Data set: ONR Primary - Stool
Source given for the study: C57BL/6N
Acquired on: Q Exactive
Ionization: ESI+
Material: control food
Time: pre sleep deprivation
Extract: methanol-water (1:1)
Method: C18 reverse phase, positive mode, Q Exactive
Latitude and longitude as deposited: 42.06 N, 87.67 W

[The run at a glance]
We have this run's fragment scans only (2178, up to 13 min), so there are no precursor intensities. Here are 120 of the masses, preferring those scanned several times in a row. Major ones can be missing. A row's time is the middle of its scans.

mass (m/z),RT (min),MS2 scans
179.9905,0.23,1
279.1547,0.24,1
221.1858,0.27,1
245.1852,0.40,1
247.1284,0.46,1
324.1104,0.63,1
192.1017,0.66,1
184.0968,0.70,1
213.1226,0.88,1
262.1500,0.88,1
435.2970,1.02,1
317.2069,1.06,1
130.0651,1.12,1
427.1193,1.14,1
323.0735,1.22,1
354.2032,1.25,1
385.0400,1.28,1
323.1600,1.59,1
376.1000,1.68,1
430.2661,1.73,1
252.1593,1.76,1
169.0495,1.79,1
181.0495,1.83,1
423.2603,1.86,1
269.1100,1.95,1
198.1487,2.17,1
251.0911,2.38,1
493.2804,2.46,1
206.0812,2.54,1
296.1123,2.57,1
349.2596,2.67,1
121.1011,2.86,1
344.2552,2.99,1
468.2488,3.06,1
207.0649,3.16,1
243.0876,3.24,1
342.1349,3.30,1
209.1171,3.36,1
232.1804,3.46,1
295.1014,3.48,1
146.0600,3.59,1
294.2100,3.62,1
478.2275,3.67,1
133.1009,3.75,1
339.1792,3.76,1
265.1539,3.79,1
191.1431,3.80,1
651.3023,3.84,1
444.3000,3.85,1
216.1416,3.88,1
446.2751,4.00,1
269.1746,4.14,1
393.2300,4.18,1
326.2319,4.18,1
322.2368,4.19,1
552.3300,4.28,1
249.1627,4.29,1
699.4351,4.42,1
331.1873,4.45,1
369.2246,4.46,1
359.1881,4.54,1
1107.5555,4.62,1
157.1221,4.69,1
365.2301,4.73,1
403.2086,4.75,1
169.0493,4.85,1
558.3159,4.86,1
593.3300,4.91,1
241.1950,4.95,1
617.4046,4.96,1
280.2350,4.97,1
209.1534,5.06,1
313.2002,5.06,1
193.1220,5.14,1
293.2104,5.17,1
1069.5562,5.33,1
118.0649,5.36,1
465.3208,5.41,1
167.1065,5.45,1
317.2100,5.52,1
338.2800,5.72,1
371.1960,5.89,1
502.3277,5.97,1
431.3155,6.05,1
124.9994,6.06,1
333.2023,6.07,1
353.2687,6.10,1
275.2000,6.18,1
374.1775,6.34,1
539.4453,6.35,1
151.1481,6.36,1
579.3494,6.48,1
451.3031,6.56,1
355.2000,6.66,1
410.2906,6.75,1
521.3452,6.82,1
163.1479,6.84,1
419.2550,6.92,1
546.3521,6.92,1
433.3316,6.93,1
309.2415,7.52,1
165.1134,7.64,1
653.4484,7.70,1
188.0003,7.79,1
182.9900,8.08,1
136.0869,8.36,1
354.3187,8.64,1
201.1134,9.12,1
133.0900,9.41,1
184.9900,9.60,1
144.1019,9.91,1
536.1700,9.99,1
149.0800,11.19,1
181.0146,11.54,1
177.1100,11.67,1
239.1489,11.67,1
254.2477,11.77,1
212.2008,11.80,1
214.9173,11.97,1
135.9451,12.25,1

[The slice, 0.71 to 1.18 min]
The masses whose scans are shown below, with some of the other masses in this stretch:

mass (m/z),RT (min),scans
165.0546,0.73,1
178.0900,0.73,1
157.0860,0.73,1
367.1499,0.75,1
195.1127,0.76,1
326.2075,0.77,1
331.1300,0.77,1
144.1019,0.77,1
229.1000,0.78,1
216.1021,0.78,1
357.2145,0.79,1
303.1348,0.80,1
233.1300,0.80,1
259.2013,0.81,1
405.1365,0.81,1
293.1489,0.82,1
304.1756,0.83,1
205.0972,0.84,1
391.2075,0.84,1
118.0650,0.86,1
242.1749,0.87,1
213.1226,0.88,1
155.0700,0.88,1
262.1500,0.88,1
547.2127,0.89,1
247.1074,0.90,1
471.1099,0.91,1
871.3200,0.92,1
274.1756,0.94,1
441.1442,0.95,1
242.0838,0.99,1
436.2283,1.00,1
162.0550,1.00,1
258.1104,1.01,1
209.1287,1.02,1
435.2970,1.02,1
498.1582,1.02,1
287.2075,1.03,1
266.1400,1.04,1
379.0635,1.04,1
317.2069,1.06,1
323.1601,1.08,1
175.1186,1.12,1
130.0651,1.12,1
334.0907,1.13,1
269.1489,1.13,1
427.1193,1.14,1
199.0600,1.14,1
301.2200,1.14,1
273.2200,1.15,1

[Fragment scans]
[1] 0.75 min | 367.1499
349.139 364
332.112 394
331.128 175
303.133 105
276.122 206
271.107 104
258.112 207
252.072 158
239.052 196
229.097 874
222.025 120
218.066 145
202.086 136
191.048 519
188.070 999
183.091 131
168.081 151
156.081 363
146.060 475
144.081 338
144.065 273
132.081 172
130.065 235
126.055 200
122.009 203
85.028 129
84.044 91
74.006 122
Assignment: [M+H]+ of C17H22N2O7; best candidate, uncertain: 1-beta-D-Glucopyranosyl-L-tryptophan, NC(Cc1cn(C2OC(CO)C(O)C(O)C2O)c2ccccc12)C(=O)O. (p = 0.67). Likely class: Nucleoside and nucleotide analogues.
Structure candidates for C17H22N2O7 [M+H]+, most likely first:
- 0.67 1-beta-D-Glucopyranosyl-L-tryptophan, NC(Cc1cn(C2OC(CO)C(O)C(O)C2O)c2ccccc12)C(=O)O
- 0.09 Tryptophan 2-C-mannoside, NC(Cc1c(C2OC(CO)C(O)C(O)C2O)[nH]c2ccccc12)C(=O)O
- 0.24 not listed
Fragment ions:
- m/z 84.044 C4H6NO+
- m/z 85.028 C4H5O2+
- m/z 122.009 C2H4NO5+
- m/z 126.055 C6H8NO2+
- m/z 130.065 C9H8N+
- m/z 132.081 C9H10N+
- m/z 144.065 C6H10NO3+
- m/z 144.081 C10H10N+
- m/z 146.060 C9H8NO+
- m/z 156.081 C11H10N+
- m/z 168.081 C12H10N+
- m/z 183.091 C12H11N2+
- m/z 188.070 C11H10NO2+
- m/z 202.086 C12H12NO2+
- m/z 218.066 C8H12NO6+
- m/z 229.097 C13H13N2O2+
- m/z 258.112 C15H16NO3+
- m/z 271.107 C15H15N2O3+
- m/z 276.122 C15H18NO4+
- m/z 303.133 C16H19N2O4+
- m/z 331.128 C17H19N2O5+
- m/z 332.112 C17H18NO6+
- m/z 349.139 C17H21N2O6+

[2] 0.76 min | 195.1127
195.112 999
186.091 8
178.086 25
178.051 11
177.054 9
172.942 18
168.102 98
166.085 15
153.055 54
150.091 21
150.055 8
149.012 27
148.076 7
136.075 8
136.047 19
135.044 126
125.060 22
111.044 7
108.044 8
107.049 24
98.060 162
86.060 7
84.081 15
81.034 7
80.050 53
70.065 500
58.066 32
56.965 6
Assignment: Ion formula C10H15N2O2+; adduct and structure open. (p = 0.96).
Fragment ions:
- m/z 58.066 C3H8N+
- m/z 70.065 C4H8N+
- m/z 80.050 C5H6N+
- m/z 98.060 C5H8NO+
- m/z 107.049 C7H7O+
- m/z 125.060 C7H9O2+
- m/z 135.044 C8H7O2+
- m/z 150.091 C9H12NO+
- m/z 168.102 C9H14NO2+
- m/z 178.086 C10H12NO2+
- m/z 195.112 precursor

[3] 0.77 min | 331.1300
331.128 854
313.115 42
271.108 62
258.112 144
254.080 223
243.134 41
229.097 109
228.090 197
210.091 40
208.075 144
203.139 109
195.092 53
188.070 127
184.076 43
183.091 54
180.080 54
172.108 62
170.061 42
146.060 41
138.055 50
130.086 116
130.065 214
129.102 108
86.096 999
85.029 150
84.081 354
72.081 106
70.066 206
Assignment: Comes out with scan 1, and together they fit one molecule, C17H22N2O7, as [M+H]+ there and [M+H-2H2O]+ here. Going by this scan only: By mass alone: 130.086 C6H12NO2+, 130.065 C9H8N+, 129.102 C6H13N2O+, 86.096 C5H12N+, 85.029 C4H5O2+, 84.081 C5H10N+, 72.081 C4H10N+, 70.066 C4H8N+. Possible markers: 130.065 (indole methylene), 86.096 (leucine or isoleucine immonium), 84.081 (lysine or pipecolate immonium).

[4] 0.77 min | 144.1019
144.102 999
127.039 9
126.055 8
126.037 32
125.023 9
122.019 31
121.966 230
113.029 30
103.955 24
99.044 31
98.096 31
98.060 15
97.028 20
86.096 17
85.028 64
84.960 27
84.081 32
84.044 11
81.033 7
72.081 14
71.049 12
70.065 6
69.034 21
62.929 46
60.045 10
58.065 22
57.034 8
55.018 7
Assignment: Best ion formula, uncertain: C7H14NO2+. This spectrum alone may not be enough to confirm it.

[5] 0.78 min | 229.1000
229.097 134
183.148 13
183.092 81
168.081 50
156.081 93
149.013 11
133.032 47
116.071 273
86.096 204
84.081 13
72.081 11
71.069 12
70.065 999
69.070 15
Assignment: Best ion formula, uncertain: C10H17N2O2S+. Another ion of the same compound would help confirm this. (p = 0.85).
Fragment ions:
- m/z 70.065 C4H8N+
- m/z 86.096 C5H12N+
- m/z 116.071 C5H10NO2+
- m/z 133.032 C5H9O2S+

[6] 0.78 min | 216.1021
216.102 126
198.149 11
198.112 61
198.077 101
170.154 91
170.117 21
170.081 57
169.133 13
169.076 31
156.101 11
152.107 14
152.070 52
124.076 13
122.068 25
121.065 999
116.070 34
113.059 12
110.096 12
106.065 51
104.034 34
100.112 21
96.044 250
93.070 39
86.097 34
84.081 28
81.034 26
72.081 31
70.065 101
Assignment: C13H14NO2+; most likely C13H13NO2 as [M+H]+. No structure assigned. (p = 0.75).
Structure candidates for C13H14NO2 [M]+, most likely first:
- 0.19 Oc1ccc(CC[n+]2cccc(O)c2)cc1 (in silico)
- 0.81 not listed
Fragment ions:
- m/z 70.065 C4H8N+
- m/z 96.044 C5H6NO+
- m/z 106.065 C7H8N+
- m/z 121.065 C8H9O+
- m/z 152.070 C8H10NO2+
- m/z 216.102 precursor

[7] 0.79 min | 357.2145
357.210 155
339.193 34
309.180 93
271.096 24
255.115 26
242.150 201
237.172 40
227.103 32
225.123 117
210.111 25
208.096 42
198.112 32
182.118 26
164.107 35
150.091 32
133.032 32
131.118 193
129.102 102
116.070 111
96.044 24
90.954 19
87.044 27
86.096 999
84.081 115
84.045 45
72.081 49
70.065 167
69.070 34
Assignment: Tentatively Ile-Gln-Pro, CCC(C)C(N)C(=O)NC(CCC(N)=O)C(=O)N1CCCC1C(=O)O or a related isomer (C16H28N4O5, [M+H]+). (p = 0.51). Likely class: Carboxylic acids and derivatives.
Fragment ions:
- m/z 70.065 C4H8N+
- m/z 72.081 C4H10N+
- m/z 84.045 C4H6NO+
- m/z 84.081 C5H10N+
- m/z 86.096 C5H12N+
- m/z 116.070 C5H10NO2+
- m/z 129.102 C6H13N2O+
- m/z 131.118 C6H15N2O+
- m/z 208.096 C11H14NO3+
- m/z 225.123 C11H17N2O3+
- m/z 242.150 C11H20N3O3+
- m/z 357.210 precursor

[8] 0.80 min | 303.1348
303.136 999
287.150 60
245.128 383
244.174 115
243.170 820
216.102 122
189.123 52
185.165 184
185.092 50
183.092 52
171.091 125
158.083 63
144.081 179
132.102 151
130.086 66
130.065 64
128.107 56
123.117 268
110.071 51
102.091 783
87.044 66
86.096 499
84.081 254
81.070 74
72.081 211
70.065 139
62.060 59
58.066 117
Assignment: By mass alone: 171.091 C11H11N2+, 144.081 C10H10N+, 132.102 C6H14NO2+, 130.086 C6H12NO2+, 130.065 C9H8N+, 128.107 C7H14NO+, 123.117 C9H15+, 110.071 C5H8N3+, 102.091 C5H12NO+, 87.044 C4H7O2+, 86.096 C5H12N+, 84.081 C5H10N+, 81.070 C6H9+, 72.081 C4H10N+, 70.065 C4H8N+, 62.060 C2H8NO+, 58.066 C3H8N+. Possible markers: 86.096 (leucine or isoleucine immonium), 84.081 (lysine or pipecolate immonium), 70.065 (proline immonium).

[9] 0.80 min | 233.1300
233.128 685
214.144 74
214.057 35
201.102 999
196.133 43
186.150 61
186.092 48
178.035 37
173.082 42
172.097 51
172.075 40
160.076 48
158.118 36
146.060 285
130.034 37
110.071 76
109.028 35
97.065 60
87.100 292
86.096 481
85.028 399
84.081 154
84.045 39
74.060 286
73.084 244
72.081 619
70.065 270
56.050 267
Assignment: By mass alone: 97.065 C6H9O+, 86.096 C5H12N+, 85.028 C4H5O2+, 84.081 C5H10N+, 74.060 C3H8NO+, 72.081 C4H10N+, 70.065 C4H8N+, 56.050 C3H6N+. Possible markers: 86.096 (leucine or isoleucine immonium), 84.081 (lysine or pipecolate immonium), 70.065 (proline immonium).

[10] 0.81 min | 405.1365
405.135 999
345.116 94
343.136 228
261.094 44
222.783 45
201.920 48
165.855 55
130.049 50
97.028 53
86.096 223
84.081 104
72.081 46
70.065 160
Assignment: Precursor loses C2H4O2 to 345.116. By mass alone: 97.028 C5H5O2+, 86.096 C5H12N+, 84.081 C5H10N+, 72.081 C4H10N+, 70.065 C4H8N+. Possible markers: 86.096 (leucine or isoleucine immonium), 84.081 (lysine or pipecolate immonium), 70.065 (proline immonium).

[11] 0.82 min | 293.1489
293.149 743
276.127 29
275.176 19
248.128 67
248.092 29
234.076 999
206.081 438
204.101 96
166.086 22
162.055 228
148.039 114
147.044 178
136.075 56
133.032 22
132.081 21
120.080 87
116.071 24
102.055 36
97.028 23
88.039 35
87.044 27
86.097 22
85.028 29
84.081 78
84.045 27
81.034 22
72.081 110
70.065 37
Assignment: Best ion formula, uncertain: C15H21N2O4+. Another ion of the same compound would help confirm this. (p = 0.60).
Fragment ions:
- m/z 72.081 C4H10N+
- m/z 84.081 C5H10N+
- m/z 120.080 C8H10N+
- m/z 136.075 C8H10NO+
- m/z 147.044 C9H7O2+
- m/z 148.039 C8H6NO2+
- m/z 162.055 C9H8NO2+
- m/z 204.101 C12H14NO2+
- m/z 206.081 C11H12NO3+
- m/z 234.076 C12H12NO4+
- m/z 248.128 C14H18NO3+
- m/z 293.149 precursor

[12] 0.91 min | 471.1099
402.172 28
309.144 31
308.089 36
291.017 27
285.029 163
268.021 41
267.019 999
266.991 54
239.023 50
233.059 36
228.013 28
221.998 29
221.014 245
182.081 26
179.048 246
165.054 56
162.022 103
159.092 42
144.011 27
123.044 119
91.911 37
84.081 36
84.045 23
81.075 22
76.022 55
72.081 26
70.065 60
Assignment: By mass alone: 123.044 C7H7O2+, 70.065 C4H8N+.

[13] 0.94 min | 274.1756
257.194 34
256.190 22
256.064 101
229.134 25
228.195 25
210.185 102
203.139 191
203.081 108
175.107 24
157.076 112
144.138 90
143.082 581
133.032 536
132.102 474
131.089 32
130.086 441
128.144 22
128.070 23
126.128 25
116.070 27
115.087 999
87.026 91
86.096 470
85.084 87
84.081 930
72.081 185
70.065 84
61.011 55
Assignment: C12H24N3O4+; most likely C12H23N3O4 as [M+H]+. No structure assigned. (p = 0.99).
Structure candidates for C12H23N3O4 [M+H]+, most likely first:
- 0.07 Ala-Ala-Leu, CC(C)CC(NC(=O)C(C)NC(=O)C(C)N)C(=O)O
- 0.03 Ala-Ala-Ile, CCC(C)C(NC(=O)C(C)NC(=O)C(C)N)C(=O)O
- 0.90 not listed
Fragment ions:
- m/z 70.065 C4H8N+
- m/z 72.081 C4H10N+
- m/z 84.081 C5H10N+
- m/z 86.096 C5H12N+
- m/z 115.087 C5H11N2O+
- m/z 130.086 C6H12NO2+
- m/z 132.102 C6H14NO2+
- m/z 143.082 C6H11N2O2+
- m/z 144.138 C8H18NO+
- m/z 157.076 C10H9N2+
- m/z 203.139 C9H19N2O3+

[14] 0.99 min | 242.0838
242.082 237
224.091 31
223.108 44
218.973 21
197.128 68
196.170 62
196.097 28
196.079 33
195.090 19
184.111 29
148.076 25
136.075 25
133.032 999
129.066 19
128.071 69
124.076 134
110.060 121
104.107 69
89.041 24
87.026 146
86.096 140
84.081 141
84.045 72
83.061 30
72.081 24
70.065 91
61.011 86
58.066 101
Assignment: C11H16NO3S+; most likely C11H15NO3S as [M+H]+. No structure assigned. (p = 0.89).
Structure candidates for C11H15NO3S [M+H]+, most likely first:
- 0.21 CSCCC(Nc1ccc(O)cc1)C(=O)O (in silico)
- 0.79 not listed
Fragment ions:
- m/z 58.066 C3H8N+
- m/z 61.011 C2H5S+
- m/z 70.065 C4H8N+
- m/z 84.045 C4H6NO+
- m/z 84.081 C5H10N+
- m/z 86.096 C5H12N+
- m/z 87.026 C4H7S+
- m/z 110.060 C6H8NO+
- m/z 124.076 C7H10NO+
- m/z 128.071 C6H10NO2+
- m/z 133.032 C5H9O2S+
- m/z 242.082 precursor

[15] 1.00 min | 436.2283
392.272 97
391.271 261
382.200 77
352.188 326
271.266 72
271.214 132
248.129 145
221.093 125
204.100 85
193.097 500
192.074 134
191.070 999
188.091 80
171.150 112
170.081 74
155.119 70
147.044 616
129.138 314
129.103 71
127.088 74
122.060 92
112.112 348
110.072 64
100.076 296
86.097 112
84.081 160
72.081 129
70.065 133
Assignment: By mass alone: 170.081 C8H12NO3+, 129.138 C7H17N2+, 122.060 C7H8NO+, 112.112 C7H14N+, 110.072 C5H8N3+, 100.076 C5H10NO+, 86.097 C5H12N+, 84.081 C5H10N+, 72.081 C4H10N+, 70.065 C4H8N+. Possible markers: 84.081 (lysine or pipecolate immonium).

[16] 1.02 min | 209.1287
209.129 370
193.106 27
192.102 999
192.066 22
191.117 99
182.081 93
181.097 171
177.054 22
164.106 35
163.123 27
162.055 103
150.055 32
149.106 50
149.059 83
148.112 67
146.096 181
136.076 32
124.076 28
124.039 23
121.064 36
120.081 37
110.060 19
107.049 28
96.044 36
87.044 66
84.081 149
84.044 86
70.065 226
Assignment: Best ion formula, uncertain: C11H17N2O2+. A better scan would help confirm this. (p = 0.83).
Fragment ions:
- m/z 70.065 C4H8N+
- m/z 84.044 C4H6NO+
- m/z 84.081 C5H10N+
- m/z 87.044 C4H7O2+
- m/z 146.096 C10H12N+
- m/z 148.112 C10H14N+
- m/z 149.059 C9H9O2+
- m/z 149.106 C9H13N2+
- m/z 181.097 C9H13N2O2+
- m/z 191.117 C11H15N2O+
- m/z 192.102 C11H14NO2+
- m/z 209.129 precursor

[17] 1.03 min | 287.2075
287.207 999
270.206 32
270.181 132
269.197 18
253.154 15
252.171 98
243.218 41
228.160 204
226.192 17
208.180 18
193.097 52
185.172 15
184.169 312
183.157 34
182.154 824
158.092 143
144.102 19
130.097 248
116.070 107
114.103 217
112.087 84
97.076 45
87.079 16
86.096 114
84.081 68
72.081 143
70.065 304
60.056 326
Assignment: C13H27N4O3+; most likely C13H26N4O3 as [M+H]+. No structure assigned. (p = 0.98). Likely class: Carboxylic acids and derivatives.
Fragment ions:
- m/z 70.065 C4H8N+
- m/z 72.081 C4H10N+
- m/z 84.081 C5H10N+
- m/z 86.096 C5H12N+
- m/z 97.076 C5H9N2+
- m/z 112.087 C5H10N3+
- m/z 114.103 C5H12N3+
- m/z 116.070 C5H10NO2+
- m/z 130.097 C5H12N3O+
- m/z 158.092 C6H12N3O2+
- m/z 182.154 C11H20NO+
- m/z 184.169 C11H22NO+
- m/z 228.160 C12H22NO3+
- m/z 243.218 C12H27N4O+
- m/z 252.171 C13H22N3O2+
- m/z 270.181 C13H24N3O3+
- m/z 287.207 precursor

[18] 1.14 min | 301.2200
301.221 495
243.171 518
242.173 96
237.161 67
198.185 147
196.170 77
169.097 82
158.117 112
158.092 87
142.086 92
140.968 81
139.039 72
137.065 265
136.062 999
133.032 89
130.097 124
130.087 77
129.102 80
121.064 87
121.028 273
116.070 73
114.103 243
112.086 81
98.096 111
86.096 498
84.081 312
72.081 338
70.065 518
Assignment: By mass alone: 98.096 C6H12N+, 86.096 C5H12N+, 84.081 C5H10N+, 72.081 C4H10N+, 70.065 C4H8N+. Possible markers: 86.096 (leucine or isoleucine immonium), 84.081 (lysine or pipecolate immonium), 70.065 (proline immonium).

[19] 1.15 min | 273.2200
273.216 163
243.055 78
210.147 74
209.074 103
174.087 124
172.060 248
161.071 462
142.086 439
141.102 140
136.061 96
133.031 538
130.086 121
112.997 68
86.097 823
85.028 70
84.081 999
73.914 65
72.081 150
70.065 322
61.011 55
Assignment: By mass alone: 72.081 C4H10N+, 70.065 C4H8N+. Possible markers: 70.065 (proline immonium).

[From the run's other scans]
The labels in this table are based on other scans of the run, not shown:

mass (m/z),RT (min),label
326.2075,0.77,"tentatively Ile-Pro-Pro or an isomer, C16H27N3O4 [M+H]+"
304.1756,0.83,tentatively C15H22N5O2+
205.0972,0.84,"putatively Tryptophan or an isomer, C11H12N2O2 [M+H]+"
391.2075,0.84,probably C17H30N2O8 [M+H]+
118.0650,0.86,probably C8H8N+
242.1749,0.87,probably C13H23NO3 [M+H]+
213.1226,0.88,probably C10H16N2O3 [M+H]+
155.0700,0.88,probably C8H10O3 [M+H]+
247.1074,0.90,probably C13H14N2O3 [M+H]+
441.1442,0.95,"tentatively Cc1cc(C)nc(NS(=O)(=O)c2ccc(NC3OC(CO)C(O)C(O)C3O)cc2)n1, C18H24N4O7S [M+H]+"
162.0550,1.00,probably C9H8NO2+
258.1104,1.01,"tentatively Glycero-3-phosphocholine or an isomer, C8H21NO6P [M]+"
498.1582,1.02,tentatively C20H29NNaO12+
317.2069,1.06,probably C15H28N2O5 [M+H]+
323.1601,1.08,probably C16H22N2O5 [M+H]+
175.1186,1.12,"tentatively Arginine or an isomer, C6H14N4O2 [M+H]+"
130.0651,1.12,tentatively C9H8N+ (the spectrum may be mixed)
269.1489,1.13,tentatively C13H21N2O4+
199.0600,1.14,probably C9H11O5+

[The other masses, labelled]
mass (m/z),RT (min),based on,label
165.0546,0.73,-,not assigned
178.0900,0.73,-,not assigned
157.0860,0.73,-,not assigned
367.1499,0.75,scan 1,"tentatively 1-beta-D-Glucopyranosyl-L-tryptophan, C17H22N2O7 [M+H]+"
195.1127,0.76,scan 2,C10H15N2O2+
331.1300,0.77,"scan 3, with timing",probably [M+H-2H2O]+ of the molecule that gives 367.1499 (tentatively 1-beta-D-Glucopyranosyl-L-tryptophan)
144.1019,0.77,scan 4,tentatively C7H14NO2+
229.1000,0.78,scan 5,tentatively C10H17N2O2S+
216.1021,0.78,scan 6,probably C13H13NO2 [M+H]+
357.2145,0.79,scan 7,"tentatively Ile-Gln-Pro or an isomer, C16H28N4O5 [M+H]+"
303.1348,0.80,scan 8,not assigned
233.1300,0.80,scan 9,not assigned
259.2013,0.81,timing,probably [M+NH4]+ of the molecule that gives 242.1749 (C13H23NO3)
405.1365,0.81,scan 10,not assigned
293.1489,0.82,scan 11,tentatively C15H21N2O4+
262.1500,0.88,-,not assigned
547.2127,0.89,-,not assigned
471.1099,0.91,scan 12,not assigned
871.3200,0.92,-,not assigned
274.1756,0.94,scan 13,probably C12H23N3O4 [M+H]+
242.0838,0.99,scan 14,probably C11H15NO3S [M+H]+
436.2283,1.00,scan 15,not assigned
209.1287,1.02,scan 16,tentatively C11H17N2O2+
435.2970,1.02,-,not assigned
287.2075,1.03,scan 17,probably C13H26N4O3 [M+H]+
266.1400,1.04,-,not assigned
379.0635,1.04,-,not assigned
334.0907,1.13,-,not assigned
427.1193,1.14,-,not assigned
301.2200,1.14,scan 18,not assigned
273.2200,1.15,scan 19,not assigned

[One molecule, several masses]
- At 0.75 min, 2 masses probably come from one molecule, tentatively 1-beta-D-Glucopyranosyl-L-tryptophan (C17H22N2O7): 367.1499 [M+H]+ and 331.1300 [M+H-2H2O]+.
- At 0.87 min, 2 masses probably come from one molecule, C13H23NO3: 242.1749 [M+H]+ and 259.2013 [M+NH4]+.